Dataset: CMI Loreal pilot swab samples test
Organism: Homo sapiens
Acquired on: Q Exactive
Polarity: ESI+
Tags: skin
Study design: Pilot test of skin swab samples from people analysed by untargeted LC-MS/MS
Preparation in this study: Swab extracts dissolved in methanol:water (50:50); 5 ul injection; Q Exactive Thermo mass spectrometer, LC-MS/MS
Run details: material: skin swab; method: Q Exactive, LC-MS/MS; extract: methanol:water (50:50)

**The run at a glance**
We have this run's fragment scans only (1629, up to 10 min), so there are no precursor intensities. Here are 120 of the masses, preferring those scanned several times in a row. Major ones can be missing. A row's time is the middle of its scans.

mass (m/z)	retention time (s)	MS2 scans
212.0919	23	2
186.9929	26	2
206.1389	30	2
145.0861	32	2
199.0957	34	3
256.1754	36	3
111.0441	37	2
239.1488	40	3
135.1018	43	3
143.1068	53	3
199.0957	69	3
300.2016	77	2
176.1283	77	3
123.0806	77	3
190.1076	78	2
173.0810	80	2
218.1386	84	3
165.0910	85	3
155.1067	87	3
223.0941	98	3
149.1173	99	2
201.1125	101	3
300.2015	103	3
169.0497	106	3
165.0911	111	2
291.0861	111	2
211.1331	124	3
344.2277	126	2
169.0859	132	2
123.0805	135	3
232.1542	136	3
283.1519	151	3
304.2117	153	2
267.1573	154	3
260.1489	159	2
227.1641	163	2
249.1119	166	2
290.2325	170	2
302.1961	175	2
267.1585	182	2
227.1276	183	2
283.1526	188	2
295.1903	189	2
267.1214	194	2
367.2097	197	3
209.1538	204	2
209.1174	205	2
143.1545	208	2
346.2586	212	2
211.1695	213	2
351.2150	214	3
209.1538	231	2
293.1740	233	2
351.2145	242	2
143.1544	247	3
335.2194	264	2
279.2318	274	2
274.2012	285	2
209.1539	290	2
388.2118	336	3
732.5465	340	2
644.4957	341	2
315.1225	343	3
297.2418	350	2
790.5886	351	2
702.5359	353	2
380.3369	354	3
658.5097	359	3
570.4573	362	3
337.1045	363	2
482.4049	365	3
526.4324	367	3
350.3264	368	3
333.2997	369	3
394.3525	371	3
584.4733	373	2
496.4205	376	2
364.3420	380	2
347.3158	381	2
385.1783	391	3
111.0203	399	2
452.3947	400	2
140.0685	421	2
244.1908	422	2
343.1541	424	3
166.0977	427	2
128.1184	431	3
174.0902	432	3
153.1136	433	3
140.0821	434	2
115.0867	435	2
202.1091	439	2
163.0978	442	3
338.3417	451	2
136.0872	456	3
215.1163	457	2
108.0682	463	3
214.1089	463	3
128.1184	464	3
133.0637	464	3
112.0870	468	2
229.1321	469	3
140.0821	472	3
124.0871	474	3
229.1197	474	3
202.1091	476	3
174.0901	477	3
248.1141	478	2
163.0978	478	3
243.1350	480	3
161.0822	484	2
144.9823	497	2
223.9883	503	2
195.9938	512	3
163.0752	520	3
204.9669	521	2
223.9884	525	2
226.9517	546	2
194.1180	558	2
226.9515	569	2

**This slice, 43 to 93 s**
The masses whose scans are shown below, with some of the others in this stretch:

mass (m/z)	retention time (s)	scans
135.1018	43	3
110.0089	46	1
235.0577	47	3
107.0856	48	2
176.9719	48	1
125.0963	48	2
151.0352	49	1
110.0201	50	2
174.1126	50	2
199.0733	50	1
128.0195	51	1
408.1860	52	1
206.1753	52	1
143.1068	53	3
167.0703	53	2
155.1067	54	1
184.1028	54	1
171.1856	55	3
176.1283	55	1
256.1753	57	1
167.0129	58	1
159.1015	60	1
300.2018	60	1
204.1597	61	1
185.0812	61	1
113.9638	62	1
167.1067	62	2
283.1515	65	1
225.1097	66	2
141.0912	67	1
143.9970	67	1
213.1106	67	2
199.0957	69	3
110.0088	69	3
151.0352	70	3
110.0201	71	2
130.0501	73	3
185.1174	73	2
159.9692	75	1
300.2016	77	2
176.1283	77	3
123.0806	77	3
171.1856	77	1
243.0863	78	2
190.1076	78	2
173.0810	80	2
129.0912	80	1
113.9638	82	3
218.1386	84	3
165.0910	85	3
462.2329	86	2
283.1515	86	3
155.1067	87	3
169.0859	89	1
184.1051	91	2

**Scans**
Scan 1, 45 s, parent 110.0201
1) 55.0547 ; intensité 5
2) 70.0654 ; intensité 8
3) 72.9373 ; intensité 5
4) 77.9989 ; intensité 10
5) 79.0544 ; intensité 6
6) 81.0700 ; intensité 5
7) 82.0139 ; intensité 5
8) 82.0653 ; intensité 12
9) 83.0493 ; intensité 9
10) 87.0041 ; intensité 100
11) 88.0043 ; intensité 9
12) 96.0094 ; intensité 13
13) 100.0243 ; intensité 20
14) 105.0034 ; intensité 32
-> Likely inorganic or metal-containing ion.

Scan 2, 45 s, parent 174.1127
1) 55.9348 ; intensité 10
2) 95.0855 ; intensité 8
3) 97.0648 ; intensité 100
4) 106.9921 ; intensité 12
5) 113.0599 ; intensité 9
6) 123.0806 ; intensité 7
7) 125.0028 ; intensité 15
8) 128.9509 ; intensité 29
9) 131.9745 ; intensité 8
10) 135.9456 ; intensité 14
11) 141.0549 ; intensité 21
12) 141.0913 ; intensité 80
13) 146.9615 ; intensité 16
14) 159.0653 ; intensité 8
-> The ion is C8H16NO3+. This scan alone may not settle the call.

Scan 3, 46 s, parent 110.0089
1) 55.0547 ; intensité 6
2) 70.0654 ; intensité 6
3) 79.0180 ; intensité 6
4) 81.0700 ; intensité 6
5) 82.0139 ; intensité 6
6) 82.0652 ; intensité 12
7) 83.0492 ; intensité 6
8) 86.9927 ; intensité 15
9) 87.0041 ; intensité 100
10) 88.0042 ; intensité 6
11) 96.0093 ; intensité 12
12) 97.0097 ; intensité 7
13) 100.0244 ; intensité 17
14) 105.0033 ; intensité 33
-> Reads as magnesium adduct ion (MgC3H4NO2+).

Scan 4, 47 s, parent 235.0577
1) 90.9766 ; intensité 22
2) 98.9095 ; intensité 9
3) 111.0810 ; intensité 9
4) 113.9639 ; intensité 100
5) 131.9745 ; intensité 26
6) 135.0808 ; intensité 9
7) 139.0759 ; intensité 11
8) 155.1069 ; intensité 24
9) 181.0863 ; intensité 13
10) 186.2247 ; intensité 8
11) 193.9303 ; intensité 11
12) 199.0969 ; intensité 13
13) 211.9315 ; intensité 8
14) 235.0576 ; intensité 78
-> Best ion formula, uncertain: C10H12NaO5+. Another ion of the same compound would help confirm this. Some main peaks are unassigned, so the spectrum may be mixed.

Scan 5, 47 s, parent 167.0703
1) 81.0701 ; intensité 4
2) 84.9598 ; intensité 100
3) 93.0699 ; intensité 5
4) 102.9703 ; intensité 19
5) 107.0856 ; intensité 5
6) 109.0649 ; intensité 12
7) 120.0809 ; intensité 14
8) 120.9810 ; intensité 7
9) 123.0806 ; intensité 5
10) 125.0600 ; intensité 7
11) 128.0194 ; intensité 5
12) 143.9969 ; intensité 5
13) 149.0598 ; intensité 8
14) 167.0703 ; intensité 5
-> Fragments with one fitting formula: 125.0600 C7H9O2+, 123.0806 C8H11O+, 109.0649 C7H9O+, 107.0856 C8H11+, 93.0699 C7H9+.

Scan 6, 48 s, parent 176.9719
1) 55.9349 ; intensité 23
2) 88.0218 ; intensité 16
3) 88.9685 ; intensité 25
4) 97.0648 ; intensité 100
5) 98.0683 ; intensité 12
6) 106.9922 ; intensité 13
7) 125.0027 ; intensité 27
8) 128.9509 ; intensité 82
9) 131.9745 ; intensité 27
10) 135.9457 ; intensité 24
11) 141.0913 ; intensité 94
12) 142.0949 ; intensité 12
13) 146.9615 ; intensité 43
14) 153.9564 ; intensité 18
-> Likely inorganic or metal-containing ion.

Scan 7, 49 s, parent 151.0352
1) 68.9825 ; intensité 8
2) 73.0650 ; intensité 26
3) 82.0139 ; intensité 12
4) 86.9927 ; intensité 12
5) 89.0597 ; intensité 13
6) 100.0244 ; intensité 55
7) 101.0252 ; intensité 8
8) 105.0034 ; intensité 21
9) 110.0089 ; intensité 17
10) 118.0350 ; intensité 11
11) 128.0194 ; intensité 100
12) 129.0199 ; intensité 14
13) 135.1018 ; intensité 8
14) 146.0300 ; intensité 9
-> Reads as magnesium adduct ion (MgC5H7N2O2+).

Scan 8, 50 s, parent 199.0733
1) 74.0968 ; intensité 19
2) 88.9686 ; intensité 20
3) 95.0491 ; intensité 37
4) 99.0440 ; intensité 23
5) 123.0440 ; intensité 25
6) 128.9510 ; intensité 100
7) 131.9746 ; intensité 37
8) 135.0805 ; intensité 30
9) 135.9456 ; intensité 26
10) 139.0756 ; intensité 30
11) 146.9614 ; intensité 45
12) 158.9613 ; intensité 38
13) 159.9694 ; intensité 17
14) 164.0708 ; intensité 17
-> Reads as calcium adduct ion (CaC5H16N2O2Na+).

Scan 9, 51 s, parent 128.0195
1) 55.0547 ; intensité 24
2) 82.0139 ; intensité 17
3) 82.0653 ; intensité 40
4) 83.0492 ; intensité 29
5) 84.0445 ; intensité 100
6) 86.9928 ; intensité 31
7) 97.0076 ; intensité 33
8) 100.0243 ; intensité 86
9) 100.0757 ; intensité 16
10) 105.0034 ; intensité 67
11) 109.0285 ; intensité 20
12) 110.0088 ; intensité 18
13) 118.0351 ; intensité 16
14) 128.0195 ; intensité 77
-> Reads as magnesium adduct ion (MgC3H6NO3+).

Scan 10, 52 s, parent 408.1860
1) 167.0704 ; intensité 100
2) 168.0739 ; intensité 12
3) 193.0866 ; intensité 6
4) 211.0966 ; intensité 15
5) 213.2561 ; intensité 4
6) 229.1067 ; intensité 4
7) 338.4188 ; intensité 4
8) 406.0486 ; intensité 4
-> [M+NH4]+ of C17H26O10; a weak lead is COc1cc(CC(O)CO)cc(OC)c1OC1OC(CO)C(O)C(O)C1O or something close to it.
Peak assignments:
  167.0704 C9H11O3+
  193.0866 C11H13O3+
  211.0966 C11H15O4+

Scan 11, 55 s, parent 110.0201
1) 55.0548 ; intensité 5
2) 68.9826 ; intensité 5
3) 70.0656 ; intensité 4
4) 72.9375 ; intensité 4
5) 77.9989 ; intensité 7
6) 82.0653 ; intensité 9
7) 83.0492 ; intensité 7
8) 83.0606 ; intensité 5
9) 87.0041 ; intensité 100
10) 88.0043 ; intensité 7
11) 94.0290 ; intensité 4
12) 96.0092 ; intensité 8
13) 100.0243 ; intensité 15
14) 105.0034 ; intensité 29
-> Likely inorganic or metal-containing ion.

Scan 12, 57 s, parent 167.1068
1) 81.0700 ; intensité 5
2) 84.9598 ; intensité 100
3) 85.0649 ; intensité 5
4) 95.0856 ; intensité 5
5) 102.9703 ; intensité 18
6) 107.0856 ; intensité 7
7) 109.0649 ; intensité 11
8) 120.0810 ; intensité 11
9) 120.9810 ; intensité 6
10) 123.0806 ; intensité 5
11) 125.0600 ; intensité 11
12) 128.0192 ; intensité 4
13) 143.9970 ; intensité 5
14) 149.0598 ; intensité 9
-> Neutral losses: C3H6 to 125.0600. Fragments with one fitting formula: 125.0600 C7H9O2+, 123.0806 C8H11O+, 120.0810 C8H10N+, 109.0649 C7H9O+, 107.0856 C8H11+, 85.0649 C5H9O+.

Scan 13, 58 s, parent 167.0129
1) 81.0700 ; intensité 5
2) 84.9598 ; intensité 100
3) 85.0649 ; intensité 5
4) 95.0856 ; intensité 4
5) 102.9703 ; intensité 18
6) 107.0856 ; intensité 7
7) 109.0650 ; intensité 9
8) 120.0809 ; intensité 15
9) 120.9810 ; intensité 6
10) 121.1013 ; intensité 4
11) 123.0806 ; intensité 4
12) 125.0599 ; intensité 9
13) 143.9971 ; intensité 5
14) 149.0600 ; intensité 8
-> Reads as calcium adduct ion (CaC5H7N2O2+).

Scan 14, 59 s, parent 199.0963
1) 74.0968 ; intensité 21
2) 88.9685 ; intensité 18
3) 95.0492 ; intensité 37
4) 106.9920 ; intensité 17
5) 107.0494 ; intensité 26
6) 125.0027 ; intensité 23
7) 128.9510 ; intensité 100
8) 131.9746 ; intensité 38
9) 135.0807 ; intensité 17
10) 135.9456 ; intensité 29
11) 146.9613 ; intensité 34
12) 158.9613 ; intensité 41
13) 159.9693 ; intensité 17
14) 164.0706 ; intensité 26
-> The ion is C10H15O4+. This scan alone may not settle the call. Some main peaks are unassigned, so the spectrum may be mixed.

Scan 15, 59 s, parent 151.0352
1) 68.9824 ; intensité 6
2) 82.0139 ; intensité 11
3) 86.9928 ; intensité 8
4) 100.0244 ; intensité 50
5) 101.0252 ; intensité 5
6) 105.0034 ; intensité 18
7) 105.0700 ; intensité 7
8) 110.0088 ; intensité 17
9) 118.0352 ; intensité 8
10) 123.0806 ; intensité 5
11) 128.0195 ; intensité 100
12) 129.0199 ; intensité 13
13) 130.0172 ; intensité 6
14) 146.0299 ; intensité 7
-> Reads as magnesium adduct ion (MgC5H7N2O2+).

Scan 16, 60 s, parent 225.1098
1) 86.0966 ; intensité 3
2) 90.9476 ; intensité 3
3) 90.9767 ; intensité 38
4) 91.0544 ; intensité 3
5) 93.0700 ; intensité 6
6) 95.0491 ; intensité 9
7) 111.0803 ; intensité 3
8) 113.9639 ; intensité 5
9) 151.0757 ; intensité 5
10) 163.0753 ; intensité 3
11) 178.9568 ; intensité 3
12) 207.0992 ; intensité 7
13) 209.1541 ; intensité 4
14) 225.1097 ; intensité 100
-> Best ion formula, uncertain: C10H18NaO4+. This scan alone may not settle the call.

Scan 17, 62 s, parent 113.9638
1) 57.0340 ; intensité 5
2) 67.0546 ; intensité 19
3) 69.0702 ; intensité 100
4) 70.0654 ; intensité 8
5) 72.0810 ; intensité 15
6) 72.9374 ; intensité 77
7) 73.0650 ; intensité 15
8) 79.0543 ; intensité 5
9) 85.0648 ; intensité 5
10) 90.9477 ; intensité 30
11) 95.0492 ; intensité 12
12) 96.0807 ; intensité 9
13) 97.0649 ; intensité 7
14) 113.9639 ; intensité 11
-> Reads as iron adduct ion (FeC2H4NO+). This scan alone may not settle the call.

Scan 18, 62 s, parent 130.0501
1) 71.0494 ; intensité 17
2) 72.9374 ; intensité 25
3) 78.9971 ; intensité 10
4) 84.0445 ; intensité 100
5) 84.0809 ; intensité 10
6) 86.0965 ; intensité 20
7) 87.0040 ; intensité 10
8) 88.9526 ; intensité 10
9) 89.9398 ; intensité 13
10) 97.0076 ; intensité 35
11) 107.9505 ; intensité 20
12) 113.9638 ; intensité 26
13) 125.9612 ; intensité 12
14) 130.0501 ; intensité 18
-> Likely formula C5H7NO3 ([M+H]+, ion C5H8NO3+). Some main peaks are unassigned, so the spectrum may be mixed.

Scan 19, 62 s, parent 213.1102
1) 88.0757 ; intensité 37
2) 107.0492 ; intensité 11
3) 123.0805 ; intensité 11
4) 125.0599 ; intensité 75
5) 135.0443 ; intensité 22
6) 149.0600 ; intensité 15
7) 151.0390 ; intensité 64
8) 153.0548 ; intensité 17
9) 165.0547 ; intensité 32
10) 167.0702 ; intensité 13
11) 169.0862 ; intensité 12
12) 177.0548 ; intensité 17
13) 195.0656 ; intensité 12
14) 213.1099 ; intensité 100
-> Best ion formula, uncertain: C9H18NaO4+. The call may need more than this one scan.

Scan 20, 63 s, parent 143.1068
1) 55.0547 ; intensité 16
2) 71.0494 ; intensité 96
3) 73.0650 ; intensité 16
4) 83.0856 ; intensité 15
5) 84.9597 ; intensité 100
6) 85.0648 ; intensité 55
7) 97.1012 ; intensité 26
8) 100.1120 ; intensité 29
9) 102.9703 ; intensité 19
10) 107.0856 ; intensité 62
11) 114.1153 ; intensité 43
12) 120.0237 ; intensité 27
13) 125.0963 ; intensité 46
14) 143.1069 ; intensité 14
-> Likely formula C8H14O2 ([M+H]+, ion C8H15O2+).
Peak assignments:
  55.0547 C4H7+ (loss of C4H8O2)
  71.0494 C4H7O+ (loss of C4H8O)
  73.0650 C4H9O+ (loss of C4H6O)
  83.0856 C6H11+ (loss of C2H4O2)
  85.0648 C5H9O+ (loss of C3H6O)
  97.1012 C7H13+ (loss of CH2O2)
  107.0856 C8H11+ (loss of 2 H2O)
  125.0963 C8H13O+ (loss of H2O)
  143.1069 C8H15O2+ precursor

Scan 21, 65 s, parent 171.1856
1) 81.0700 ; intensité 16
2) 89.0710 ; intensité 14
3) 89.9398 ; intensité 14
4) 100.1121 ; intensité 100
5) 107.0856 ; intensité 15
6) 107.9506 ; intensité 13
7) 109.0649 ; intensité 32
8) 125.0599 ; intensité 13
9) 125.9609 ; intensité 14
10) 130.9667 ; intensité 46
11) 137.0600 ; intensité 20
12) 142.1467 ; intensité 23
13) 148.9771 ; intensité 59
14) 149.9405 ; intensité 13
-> Best ion formula, uncertain: C10H23N2+. This scan alone may not settle the call. Some main peaks are unassigned, so the spectrum may be mixed.

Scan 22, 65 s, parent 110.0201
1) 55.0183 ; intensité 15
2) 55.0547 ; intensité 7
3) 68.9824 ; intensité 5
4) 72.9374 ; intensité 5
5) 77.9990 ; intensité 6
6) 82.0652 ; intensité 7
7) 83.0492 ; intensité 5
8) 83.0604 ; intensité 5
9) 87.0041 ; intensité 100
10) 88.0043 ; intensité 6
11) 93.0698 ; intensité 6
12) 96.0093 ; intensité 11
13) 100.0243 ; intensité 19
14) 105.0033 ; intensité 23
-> Likely inorganic or metal-containing ion.

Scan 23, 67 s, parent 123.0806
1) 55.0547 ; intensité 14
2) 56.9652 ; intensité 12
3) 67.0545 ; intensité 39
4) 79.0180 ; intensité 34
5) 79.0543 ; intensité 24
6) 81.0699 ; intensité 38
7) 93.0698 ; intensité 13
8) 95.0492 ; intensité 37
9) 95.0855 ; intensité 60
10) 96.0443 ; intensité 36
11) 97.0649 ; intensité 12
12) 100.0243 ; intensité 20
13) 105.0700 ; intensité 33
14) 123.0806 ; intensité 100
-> Likely formula C8H10O ([M+H]+, ion C8H11O+).
Peak assignments:
  55.0547 C4H7+ (loss of C4H4O)
  67.0545 C5H7+ (loss of C3H4O)
  79.0180 C5H3O+ (loss of C3H8)
  79.0543 C6H7+ (loss of C2H4O)
  81.0699 C6H9+ (loss of C2H2O)
  93.0698 C7H9+ (loss of CH2O)
  95.0492 C6H7O+ (loss of C2H4)
  95.0855 C7H11+ (loss of CO)
  97.0649 C6H9O+ (loss of C2H2)
  105.0700 C8H9+ (loss of H2O)
  123.0806 C8H11O+ precursor
Structure candidates for C8H10O [M+H]+, most likely first:
  4-Ethylphenol, CCc1ccc(O)cc1: 0.06
  2-Phenylethanol, OCCc1ccccc1: 0.03
  2-Ethylphenol, CCc1ccccc1O: 0.03
  other: 0.88

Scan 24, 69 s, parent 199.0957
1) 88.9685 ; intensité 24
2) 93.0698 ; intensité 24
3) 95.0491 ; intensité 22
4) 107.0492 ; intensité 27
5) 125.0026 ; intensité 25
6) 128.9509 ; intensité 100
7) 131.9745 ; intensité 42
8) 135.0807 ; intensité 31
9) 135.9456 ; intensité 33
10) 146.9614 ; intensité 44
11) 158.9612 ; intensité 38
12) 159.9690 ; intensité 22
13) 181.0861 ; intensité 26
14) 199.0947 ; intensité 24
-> Best ion formula, uncertain: C10H15O4+. This scan alone may not settle the call. Some main peaks are unassigned, so the spectrum may be mixed.

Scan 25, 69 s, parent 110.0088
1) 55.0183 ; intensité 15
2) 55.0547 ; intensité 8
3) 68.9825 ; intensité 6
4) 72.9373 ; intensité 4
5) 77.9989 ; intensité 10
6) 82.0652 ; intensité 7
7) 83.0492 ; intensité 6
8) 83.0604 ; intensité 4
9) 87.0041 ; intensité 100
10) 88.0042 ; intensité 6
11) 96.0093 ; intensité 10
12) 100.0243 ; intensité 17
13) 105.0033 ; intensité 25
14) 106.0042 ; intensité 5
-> Reads as magnesium adduct ion (MgC3H4NO2+).

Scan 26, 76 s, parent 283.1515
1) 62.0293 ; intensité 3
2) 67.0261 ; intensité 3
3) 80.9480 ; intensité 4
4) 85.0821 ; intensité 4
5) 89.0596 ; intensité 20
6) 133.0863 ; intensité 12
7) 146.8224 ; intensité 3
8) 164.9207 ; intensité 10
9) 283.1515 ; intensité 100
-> Fragments with one fitting formula: 133.0863 C6H13O3+, 89.0596 C4H9O2+.

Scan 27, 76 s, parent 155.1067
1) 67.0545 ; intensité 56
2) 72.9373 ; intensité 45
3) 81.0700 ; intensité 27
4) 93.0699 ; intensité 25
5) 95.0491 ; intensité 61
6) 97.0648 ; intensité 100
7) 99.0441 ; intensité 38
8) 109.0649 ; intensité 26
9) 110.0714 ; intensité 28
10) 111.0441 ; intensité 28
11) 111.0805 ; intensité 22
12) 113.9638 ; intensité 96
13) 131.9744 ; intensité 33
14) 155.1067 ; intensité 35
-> Likely formula C9H14O2 ([M+H]+, ion C9H15O2+).
Peak assignments:
  67.0545 C5H7+ (loss of C4H8O2)
  81.0700 C6H9+ (loss of C3H6O2)
  93.0699 C7H9+ (loss of C2H6O2)
  95.0491 C6H7O+ (loss of C3H8O)
  97.0648 C6H9O+ (loss of C3H6O)
  99.0441 C5H7O2+ (loss of C4H8)
  109.0649 C7H9O+ (loss of C2H6O)
  111.0441 C6H7O2+ (loss of C3H8)
  111.0805 C7H11O+ (loss of C2H4O)
  155.1067 C9H15O2+ precursor

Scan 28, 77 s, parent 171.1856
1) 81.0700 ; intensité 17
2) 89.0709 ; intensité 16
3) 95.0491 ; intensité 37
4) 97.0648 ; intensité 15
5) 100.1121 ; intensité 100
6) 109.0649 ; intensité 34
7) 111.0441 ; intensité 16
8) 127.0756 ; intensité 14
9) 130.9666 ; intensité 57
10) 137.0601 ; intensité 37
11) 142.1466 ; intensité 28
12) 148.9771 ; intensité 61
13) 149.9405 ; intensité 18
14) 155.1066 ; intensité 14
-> Best ion formula, uncertain: C10H23N2+. This scan alone may not settle the call. Some main peaks are unassigned, so the spectrum may be mixed.

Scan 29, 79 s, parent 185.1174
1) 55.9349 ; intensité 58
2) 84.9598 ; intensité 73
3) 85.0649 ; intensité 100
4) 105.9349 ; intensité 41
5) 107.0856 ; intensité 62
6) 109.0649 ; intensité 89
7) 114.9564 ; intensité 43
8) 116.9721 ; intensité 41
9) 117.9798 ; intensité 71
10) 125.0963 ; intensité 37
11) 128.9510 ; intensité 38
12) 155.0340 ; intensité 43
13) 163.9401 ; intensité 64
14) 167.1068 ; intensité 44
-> Neutral losses: H2O to 167.1068, C2H4O2 to 125.0963. Fragments with one fitting formula: 125.0963 C8H13O+, 109.0649 C7H9O+, 107.0856 C8H11+, 85.0649 C5H9O+.

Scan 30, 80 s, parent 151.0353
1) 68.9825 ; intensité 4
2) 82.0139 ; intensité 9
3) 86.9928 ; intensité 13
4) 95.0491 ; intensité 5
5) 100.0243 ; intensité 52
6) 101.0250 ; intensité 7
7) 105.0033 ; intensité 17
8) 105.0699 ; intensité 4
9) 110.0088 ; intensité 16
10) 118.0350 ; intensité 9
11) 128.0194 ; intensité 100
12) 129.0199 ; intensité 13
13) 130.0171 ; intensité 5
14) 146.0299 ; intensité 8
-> Reads as magnesium adduct ion (MgC5H7N2O2+).

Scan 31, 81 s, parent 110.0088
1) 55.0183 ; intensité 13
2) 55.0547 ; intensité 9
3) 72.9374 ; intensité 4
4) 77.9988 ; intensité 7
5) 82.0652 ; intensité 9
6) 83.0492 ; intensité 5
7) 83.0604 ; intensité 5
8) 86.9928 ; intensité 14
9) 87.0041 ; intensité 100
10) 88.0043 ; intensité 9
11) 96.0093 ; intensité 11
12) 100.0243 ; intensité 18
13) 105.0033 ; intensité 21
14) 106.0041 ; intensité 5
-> Reads as magnesium adduct ion (MgC3H4NO2+).

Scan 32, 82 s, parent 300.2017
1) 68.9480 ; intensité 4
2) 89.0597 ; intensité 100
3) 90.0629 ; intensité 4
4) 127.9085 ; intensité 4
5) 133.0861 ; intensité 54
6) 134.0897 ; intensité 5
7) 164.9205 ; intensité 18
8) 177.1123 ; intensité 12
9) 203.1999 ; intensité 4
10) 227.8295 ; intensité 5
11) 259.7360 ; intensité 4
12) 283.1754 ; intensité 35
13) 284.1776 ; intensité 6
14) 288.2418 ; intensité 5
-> Best ion formula, uncertain: C12H30NO7+. Another ion of the same compound would help confirm this.
Peak assignments:
  89.0597 C4H9O2+
  133.0861 C6H13O3+
  283.1754 C12H27O7+ (loss of NH3)

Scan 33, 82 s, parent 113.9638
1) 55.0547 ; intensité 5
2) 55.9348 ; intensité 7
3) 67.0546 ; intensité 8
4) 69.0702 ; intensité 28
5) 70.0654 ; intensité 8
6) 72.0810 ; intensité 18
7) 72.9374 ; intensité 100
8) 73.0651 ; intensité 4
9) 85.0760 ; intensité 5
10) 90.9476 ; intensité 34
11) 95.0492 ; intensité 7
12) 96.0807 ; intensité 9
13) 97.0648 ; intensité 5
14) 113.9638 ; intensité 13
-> Reads as iron adduct ion (FeC2H4NO+).

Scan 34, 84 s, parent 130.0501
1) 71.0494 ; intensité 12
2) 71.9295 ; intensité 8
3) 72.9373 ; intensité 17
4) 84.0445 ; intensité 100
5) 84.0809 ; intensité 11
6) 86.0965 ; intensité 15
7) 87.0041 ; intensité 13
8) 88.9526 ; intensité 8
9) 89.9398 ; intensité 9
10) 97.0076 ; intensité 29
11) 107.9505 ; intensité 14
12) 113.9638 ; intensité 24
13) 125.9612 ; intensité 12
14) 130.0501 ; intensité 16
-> Likely formula C5H7NO3 ([M+H]+, ion C5H8NO3+).

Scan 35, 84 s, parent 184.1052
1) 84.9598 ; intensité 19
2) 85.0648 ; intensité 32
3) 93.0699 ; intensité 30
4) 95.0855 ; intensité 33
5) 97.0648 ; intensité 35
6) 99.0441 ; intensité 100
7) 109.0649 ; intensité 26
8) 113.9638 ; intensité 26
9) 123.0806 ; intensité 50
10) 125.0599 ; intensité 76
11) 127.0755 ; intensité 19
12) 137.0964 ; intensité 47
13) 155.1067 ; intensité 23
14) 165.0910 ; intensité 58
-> Fragments with one fitting formula: 85.0648 C5H9O+.

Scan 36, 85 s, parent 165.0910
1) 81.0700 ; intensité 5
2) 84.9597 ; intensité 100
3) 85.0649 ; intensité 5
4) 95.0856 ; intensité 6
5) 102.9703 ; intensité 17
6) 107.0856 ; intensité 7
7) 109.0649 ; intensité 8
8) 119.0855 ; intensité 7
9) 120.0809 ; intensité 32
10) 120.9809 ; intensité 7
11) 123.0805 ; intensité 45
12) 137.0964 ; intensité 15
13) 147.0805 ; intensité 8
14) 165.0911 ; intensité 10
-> Neutral losses: CO to 137.0964, C2H2O to 123.0805. Fragments with one fitting formula: 137.0964 C9H13O+, 123.0805 C8H11O+, 120.0809 C8H10N+, 119.0855 C9H11+, 109.0649 C7H9O+, 107.0856 C8H11+, 95.0856 C7H11+, 85.0649 C5H9O+, 81.0700 C6H9+.

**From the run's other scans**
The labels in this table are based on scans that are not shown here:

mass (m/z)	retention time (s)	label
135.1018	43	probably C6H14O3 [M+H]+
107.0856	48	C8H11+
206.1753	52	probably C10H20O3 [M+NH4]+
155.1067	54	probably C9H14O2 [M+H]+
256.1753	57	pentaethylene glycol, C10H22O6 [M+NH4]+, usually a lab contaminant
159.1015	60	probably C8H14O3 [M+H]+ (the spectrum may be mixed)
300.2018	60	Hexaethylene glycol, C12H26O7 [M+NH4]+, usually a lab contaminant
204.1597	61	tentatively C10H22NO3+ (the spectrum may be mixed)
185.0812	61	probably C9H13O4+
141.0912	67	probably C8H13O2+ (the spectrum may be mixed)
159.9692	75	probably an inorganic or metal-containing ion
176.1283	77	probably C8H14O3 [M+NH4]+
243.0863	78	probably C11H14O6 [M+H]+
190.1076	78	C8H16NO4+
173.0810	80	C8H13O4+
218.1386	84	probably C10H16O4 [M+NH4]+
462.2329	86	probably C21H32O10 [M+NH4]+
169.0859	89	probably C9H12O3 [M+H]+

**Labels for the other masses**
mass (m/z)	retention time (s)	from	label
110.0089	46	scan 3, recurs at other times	probably a magnesium adduct ion (perhaps background, or a peak's tail)
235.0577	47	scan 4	tentatively C10H12NaO5+ (the spectrum may be mixed)
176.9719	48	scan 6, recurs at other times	probably an inorganic or metal-containing ion (perhaps background, or a peak's tail)
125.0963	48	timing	probably [M+H-H2O]+ of the molecule that gives 143.1068 (C8H14O2)
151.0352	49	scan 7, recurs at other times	probably a magnesium adduct ion (perhaps background, or a peak's tail)
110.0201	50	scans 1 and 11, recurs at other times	probably an inorganic or metal-containing ion (perhaps background, or a peak's tail)
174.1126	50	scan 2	probably C8H16NO3+
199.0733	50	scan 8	probably a calcium adduct ion
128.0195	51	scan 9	probably a magnesium adduct ion
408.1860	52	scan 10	tentatively COc1cc(CC(O)CO)cc(OC)c1OC1OC(CO)C(O)C(O)C1O or an isomer, C17H26O10 [M+NH4]+
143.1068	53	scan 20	probably C8H14O2 [M+H]+
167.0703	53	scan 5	unknown
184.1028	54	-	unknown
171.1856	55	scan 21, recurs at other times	tentatively C10H23N2+ (the spectrum may be mixed) (perhaps background, or a peak's tail)
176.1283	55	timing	probably [M+NH4]+ of the molecule that gives 159.1015 (C8H14O3)
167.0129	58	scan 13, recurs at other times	probably a calcium adduct ion (perhaps background, or a peak's tail)
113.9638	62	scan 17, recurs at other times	probably an iron adduct ion (perhaps background, or a peak's tail)
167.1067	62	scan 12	unknown
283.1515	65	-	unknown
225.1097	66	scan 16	tentatively C10H18NaO4+
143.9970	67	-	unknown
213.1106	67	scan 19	tentatively C9H18NaO4+
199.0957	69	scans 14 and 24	probably C10H15O4+ (the spectrum may be mixed)
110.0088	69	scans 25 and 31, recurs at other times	probably a magnesium adduct ion (perhaps background, or a peak's tail)
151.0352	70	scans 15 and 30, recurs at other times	probably a magnesium adduct ion (perhaps background, or a peak's tail)
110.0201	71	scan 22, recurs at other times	probably an inorganic or metal-containing ion (perhaps background, or a peak's tail)
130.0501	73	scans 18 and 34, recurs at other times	probably C5H7NO3 [M+H]+ (the spectrum may be mixed) (perhaps background, or a peak's tail)
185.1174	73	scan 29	unknown
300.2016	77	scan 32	tentatively C12H30NO7+
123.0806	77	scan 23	probably C8H10O [M+H]+
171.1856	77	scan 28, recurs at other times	tentatively C10H23N2+ (the spectrum may be mixed) (perhaps background, or a peak's tail)
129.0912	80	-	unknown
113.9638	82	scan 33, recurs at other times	probably an iron adduct ion (perhaps background, or a peak's tail)
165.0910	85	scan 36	unknown
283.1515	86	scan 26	unknown
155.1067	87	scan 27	probably C9H14O2 [M+H]+
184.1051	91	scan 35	unknown

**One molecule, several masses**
- At 53 s, 2 masses probably come from one molecule, C8H14O2: 143.1068 [M+H]+ and 125.0963 [M+H-H2O]+.
- At 60 s, 2 masses probably come from one molecule, C8H14O3: 159.1015 [M+H]+ and 176.1283 [M+NH4]+.